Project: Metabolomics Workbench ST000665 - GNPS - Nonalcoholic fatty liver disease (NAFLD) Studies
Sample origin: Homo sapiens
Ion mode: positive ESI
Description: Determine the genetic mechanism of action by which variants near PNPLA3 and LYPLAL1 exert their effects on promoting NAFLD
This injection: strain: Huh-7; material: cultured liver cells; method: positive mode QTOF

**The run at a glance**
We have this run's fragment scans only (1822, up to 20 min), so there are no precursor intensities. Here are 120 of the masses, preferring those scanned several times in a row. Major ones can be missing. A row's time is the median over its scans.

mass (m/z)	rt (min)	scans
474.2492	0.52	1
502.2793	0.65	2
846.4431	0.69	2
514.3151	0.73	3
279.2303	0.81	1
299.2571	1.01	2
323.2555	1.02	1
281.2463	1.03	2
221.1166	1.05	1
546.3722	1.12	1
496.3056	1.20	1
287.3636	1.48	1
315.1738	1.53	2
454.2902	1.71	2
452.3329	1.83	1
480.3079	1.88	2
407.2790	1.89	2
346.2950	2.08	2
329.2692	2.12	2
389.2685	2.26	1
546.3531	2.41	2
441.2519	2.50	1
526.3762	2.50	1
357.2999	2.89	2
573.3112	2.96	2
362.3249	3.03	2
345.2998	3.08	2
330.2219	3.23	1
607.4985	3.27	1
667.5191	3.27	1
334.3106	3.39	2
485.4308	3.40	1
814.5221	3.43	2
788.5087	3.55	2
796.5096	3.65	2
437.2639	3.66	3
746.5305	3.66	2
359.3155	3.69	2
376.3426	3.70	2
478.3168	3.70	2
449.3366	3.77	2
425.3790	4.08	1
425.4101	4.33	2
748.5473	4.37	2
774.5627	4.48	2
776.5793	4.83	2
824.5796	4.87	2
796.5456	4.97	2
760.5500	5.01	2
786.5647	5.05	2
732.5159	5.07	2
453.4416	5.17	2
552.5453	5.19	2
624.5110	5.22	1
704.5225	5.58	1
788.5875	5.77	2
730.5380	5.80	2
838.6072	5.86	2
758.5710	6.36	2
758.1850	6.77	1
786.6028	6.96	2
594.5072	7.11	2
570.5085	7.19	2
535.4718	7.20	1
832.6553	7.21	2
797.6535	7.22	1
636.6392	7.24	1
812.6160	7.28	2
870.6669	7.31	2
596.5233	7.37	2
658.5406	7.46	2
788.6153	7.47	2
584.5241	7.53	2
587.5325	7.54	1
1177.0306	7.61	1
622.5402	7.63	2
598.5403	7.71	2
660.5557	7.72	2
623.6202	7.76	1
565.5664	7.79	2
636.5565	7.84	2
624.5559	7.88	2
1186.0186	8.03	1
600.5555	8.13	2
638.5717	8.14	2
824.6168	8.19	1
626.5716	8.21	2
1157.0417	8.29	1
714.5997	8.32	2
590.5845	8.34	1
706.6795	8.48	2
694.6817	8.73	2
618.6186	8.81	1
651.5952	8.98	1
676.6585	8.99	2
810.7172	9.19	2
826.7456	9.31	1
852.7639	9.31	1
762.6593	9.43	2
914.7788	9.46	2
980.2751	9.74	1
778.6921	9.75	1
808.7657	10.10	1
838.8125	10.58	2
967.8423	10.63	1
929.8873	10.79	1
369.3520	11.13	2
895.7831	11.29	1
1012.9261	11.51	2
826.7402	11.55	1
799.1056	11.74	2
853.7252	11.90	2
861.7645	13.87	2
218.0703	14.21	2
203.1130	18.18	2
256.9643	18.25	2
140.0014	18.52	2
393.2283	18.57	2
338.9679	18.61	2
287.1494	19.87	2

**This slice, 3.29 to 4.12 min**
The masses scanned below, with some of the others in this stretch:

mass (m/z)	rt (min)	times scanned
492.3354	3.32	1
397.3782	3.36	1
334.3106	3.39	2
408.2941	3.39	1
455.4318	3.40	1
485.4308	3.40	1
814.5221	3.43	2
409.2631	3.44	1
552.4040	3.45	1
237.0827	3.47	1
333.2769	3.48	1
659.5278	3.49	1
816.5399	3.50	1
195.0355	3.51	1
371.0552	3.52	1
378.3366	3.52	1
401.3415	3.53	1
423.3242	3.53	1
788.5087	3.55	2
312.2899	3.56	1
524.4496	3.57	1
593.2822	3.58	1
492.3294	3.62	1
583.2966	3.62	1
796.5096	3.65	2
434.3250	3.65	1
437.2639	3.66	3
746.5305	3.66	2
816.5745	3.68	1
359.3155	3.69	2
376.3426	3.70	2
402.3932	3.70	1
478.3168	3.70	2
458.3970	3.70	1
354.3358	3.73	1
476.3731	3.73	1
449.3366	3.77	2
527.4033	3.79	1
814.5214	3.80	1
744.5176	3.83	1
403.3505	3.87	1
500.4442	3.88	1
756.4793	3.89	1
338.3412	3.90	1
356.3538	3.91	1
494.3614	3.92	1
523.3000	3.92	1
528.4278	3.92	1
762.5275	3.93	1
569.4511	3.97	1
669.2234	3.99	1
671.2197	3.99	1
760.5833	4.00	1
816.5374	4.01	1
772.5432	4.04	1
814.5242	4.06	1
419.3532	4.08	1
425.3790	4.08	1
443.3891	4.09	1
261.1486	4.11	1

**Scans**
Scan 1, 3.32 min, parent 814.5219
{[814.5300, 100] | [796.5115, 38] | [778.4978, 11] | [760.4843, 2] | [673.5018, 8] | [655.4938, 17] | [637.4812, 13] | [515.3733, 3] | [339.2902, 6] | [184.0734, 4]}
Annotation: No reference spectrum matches. Formula: undetermined. Neutral losses: H2O to 796.5115, C2H8NO4P to 673.5018.

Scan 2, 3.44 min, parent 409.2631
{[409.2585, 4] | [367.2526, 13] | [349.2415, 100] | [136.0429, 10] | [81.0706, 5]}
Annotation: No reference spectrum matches. Formula: undetermined. Neutral losses: C2H2O to 367.2526, C2H4O2 to 349.2415.

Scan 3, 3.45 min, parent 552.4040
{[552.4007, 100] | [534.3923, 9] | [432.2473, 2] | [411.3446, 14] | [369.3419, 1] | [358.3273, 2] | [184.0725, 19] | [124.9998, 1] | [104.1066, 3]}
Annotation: lysophosphatidylcholine; LPC 20:0; C28H58NO7P; [M+H]+.
Peak formulas, by exact mass: 552.4007: C28H59NO7P+ precursor; 534.3923: C28H57NO6P+; 184.0725: C5H15NO4P+; 124.9998: C2H6O4P+; 104.1066: C5H14NO+

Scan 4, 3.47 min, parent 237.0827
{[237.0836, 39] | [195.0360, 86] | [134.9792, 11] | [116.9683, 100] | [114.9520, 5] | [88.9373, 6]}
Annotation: Reads as inorganic or metal-containing ion.

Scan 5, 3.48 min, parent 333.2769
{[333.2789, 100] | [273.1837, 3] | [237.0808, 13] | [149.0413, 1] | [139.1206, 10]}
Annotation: Best ion formula, uncertain: C20H38NaO2+. Another ion of the same compound would help confirm this.

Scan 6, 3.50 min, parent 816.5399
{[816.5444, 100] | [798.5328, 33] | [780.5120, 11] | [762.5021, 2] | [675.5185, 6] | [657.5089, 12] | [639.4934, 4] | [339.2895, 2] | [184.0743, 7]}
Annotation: Best ion formula, uncertain: C43H79NO11P+.
Peak formulas, by exact mass: 816.5444: C43H79NO11P+ precursor; 798.5328: C43H77NO10P+; 675.5185: C41H71O7+; 339.2895: C21H39O3+; 184.0743: C5H15NO4P+

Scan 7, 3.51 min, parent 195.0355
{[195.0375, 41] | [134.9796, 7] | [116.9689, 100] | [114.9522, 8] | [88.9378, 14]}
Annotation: Reads as inorganic or metal-containing ion.

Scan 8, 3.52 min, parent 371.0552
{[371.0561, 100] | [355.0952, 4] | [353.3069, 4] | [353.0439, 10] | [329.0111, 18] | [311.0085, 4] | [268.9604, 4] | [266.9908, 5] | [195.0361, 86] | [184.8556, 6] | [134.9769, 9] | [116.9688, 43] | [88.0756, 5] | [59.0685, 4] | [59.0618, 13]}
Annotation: Reads as metal adduct ion.

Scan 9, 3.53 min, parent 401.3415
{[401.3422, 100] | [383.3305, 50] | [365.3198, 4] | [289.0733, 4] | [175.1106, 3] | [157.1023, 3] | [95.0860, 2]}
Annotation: The ion is C27H45O2+. Class: Steroids and steroid derivatives.
Peak formulas, by exact mass: 401.3422: C27H45O2+ precursor; 383.3305: C27H43O+; 365.3198: C27H41+; 157.1023: C12H13+; 95.0860: C7H11+

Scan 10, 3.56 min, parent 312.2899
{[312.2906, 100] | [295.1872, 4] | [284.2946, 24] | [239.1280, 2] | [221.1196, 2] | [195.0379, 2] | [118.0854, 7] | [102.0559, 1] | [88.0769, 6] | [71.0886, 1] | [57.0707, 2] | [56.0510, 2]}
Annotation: The ion is C19H38NO2+.
Peak formulas, by exact mass: 312.2906: C19H38NO2+ precursor; 284.2946: C18H38NO+; 102.0559: C4H8NO2+; 88.0769: C4H10NO+; 57.0707: C4H9+

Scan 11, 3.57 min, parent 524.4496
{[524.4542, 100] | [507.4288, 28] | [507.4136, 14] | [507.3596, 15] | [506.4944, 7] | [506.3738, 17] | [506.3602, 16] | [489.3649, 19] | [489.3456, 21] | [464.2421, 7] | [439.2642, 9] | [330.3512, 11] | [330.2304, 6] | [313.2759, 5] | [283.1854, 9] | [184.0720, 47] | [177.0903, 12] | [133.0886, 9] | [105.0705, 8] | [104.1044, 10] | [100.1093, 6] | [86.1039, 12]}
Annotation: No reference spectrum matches. Formula: undetermined. By mass alone: 105.0705 C8H9+.

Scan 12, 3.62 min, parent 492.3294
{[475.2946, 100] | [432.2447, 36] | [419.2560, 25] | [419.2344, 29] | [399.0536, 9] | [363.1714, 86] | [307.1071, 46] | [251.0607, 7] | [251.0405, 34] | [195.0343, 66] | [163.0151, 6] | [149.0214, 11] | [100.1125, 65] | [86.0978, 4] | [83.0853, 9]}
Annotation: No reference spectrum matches. Formula: undetermined. By mass alone: 100.1125 C6H14N+, 83.0853 C6H11+.

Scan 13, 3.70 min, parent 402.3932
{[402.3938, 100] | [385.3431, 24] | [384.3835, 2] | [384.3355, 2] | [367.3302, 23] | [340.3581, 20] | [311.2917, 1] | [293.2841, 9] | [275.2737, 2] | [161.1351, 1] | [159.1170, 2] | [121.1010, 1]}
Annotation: C24H52NO3+; most likely C24H51NO3 as [M+H]+. No structure assigned.

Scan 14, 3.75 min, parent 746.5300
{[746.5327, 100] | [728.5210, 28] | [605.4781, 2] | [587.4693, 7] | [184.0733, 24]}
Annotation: A weak lead: PC 32:2;O, C40H76NO9P, [M+H]+.
Peak formulas, by exact mass: 746.5327: C40H77NO9P+ precursor; 728.5210: C40H75NO8P+; 605.4781: C37H65O6+; 587.4693: C37H63O5+; 184.0733: C5H15NO4P+

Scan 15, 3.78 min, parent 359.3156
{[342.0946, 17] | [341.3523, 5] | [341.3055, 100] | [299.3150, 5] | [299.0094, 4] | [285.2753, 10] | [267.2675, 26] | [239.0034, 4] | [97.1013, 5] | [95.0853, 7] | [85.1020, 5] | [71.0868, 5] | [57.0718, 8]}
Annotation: Probably MG 18:0, C21H42O4, as [M+H]+.
Peak formulas, by exact mass: 341.3055: C21H41O3+; 267.2675: C18H35O+; 97.1013: C7H13+; 95.0853: C7H11+; 85.1020: C6H13+

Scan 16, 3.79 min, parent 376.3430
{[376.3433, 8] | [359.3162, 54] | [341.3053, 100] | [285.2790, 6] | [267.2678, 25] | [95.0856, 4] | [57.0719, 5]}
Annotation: Elutes with scan 15, and the two masses fit one molecule, C21H42O4, as [M+H]+ there and [M+NH4]+ here. That would make the ion C21H46NO4+.
Peak formulas, by exact mass: 376.3433: C21H46NO4+ precursor; 359.3162: C21H43O4+; 341.3053: C21H41O3+; 285.2790: C18H37O2+; 267.2678: C18H35O+; 95.0856: C7H11+

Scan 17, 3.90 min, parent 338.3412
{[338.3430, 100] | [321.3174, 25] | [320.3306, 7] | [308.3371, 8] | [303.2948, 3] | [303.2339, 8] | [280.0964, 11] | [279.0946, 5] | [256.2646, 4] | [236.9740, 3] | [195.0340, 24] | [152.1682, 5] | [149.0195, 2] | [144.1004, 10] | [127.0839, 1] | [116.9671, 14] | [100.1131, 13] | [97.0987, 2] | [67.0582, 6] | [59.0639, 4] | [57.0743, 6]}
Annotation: Best ion formula, uncertain: C22H44NO+.

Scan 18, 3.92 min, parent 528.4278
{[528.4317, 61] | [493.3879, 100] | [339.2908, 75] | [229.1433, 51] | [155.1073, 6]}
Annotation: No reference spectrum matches. Tentative formulas, best first: C30H58NO6+ 0.60. Under C30H58NO6+: peaks explained: 493.3879 C30H53O5+, 339.2908 C21H39O3+, 229.1433 C12H21O4+, 155.1073 C9H15O2+.

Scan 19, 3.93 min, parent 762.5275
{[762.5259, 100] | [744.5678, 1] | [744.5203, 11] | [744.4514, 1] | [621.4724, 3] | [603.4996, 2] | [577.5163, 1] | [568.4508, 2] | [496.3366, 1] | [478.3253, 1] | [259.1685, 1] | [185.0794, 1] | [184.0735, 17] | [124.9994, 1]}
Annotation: C40H77NO10P+; most likely C40H76NO10P as [M+H]+. No structure assigned. Class: Glycerophospholipids.
Peak formulas, by exact mass: 762.5259: C40H77NO10P+ precursor; 744.5203: C40H75NO9P+; 621.4724: C37H65O7+; 603.4996: C38H67O5+; 568.4508: C33H63NO4P+; 259.1685: C17H23O2+; 184.0735: C5H15NO4P+; 124.9994: C2H6O4P+

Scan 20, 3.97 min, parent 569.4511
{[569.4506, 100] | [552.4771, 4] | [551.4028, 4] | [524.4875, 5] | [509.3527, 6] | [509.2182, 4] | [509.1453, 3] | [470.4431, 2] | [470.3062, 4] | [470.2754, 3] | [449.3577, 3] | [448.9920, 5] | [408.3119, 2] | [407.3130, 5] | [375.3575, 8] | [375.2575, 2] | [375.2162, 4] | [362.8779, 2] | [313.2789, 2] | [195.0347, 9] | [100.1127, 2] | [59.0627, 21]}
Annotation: Best ion formula, uncertain: C32H61N2O6+. Another ion of the same compound would help confirm this.

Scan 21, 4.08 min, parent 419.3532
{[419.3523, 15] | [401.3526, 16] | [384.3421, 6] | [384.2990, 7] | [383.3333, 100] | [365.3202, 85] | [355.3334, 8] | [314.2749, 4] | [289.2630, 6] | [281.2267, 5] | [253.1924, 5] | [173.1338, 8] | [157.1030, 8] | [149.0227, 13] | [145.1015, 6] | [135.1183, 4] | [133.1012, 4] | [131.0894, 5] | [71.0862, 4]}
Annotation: C27H47O3+; most likely C27H46O3 as [M+H]+. No structure assigned. Class: Steroids and steroid derivatives.
Peak formulas, by exact mass: 419.3523: C27H47O3+ precursor; 383.3333: C27H43O+; 365.3202: C27H41+; 173.1338: C13H17+; 145.1015: C11H13+; 133.1012: C10H13+; 71.0862: C5H11+

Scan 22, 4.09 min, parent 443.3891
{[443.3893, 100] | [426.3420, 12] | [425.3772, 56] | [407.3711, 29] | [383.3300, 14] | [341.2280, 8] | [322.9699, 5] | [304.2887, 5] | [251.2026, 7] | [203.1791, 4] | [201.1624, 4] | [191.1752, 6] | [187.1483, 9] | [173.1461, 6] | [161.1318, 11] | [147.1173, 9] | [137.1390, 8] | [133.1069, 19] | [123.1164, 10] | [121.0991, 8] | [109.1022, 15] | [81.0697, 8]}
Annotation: The ion is C30H51O2+.
Peak formulas, by exact mass: 443.3893: C30H51O2+ precursor; 425.3772: C30H49O+; 383.3300: C27H43O+; 251.2026: C16H27O2+; 203.1791: C15H23+; 187.1483: C14H19+; 161.1318: C12H17+; 147.1173: C11H15+; 123.1164: C9H15+; 109.1022: C8H13+; 81.0697: C6H9+

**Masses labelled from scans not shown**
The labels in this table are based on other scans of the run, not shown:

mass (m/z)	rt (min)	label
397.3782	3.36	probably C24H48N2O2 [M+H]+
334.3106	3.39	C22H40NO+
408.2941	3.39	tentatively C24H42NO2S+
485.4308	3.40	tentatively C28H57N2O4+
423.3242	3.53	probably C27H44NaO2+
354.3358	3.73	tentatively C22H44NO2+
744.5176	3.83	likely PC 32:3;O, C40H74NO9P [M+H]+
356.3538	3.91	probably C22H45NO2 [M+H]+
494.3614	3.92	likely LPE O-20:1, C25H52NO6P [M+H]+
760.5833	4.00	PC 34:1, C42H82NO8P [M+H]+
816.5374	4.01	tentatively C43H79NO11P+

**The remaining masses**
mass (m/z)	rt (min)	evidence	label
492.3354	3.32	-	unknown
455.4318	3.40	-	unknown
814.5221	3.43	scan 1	unknown
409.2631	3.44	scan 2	unknown
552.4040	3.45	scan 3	LPC 20:0, C28H58NO7P [M+H]+
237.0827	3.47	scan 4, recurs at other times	probably an inorganic or metal-containing ion (perhaps background, or a peak's tail)
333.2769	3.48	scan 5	tentatively C20H38NaO2+
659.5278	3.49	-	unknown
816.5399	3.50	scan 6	tentatively C43H79NO11P+
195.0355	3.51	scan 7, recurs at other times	probably an inorganic or metal-containing ion (perhaps background, or a peak's tail)
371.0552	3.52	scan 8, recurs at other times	probably a metal adduct ion (perhaps background, or a peak's tail)
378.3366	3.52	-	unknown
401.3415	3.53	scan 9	C27H45O2+
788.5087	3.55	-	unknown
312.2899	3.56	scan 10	C19H38NO2+
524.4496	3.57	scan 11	unknown
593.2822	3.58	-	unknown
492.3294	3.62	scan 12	unknown
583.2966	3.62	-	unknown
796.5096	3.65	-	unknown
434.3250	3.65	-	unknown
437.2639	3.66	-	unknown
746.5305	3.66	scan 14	tentatively PC 32:2;O, C40H76NO9P [M+H]+
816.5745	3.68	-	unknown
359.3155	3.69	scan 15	likely MG 18:0, C21H42O4 [M+H]+
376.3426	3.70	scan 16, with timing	probably [M+NH4]+ of the molecule that gives 359.3155 (likely MG 18:0)
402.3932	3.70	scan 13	probably C24H51NO3 [M+H]+
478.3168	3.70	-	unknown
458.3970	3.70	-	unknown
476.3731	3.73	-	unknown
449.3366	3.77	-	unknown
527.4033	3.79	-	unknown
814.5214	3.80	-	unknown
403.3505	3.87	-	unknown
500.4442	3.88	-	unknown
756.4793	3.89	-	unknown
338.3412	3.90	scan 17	tentatively C22H44NO+
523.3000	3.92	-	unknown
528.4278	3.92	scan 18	unknown
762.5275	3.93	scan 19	probably C40H76NO10P [M+H]+
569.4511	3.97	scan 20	tentatively C32H61N2O6+
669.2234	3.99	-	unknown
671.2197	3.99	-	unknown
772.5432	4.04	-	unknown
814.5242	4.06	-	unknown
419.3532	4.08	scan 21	probably C27H46O3 [M+H]+
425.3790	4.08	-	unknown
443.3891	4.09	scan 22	C30H51O2+
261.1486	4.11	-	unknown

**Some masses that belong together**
- At 3.69 min, 2 masses probably come from one molecule, likely MG 18:0 (C21H42O4): 359.3155 [M+H]+ and 376.3426 [M+NH4]+.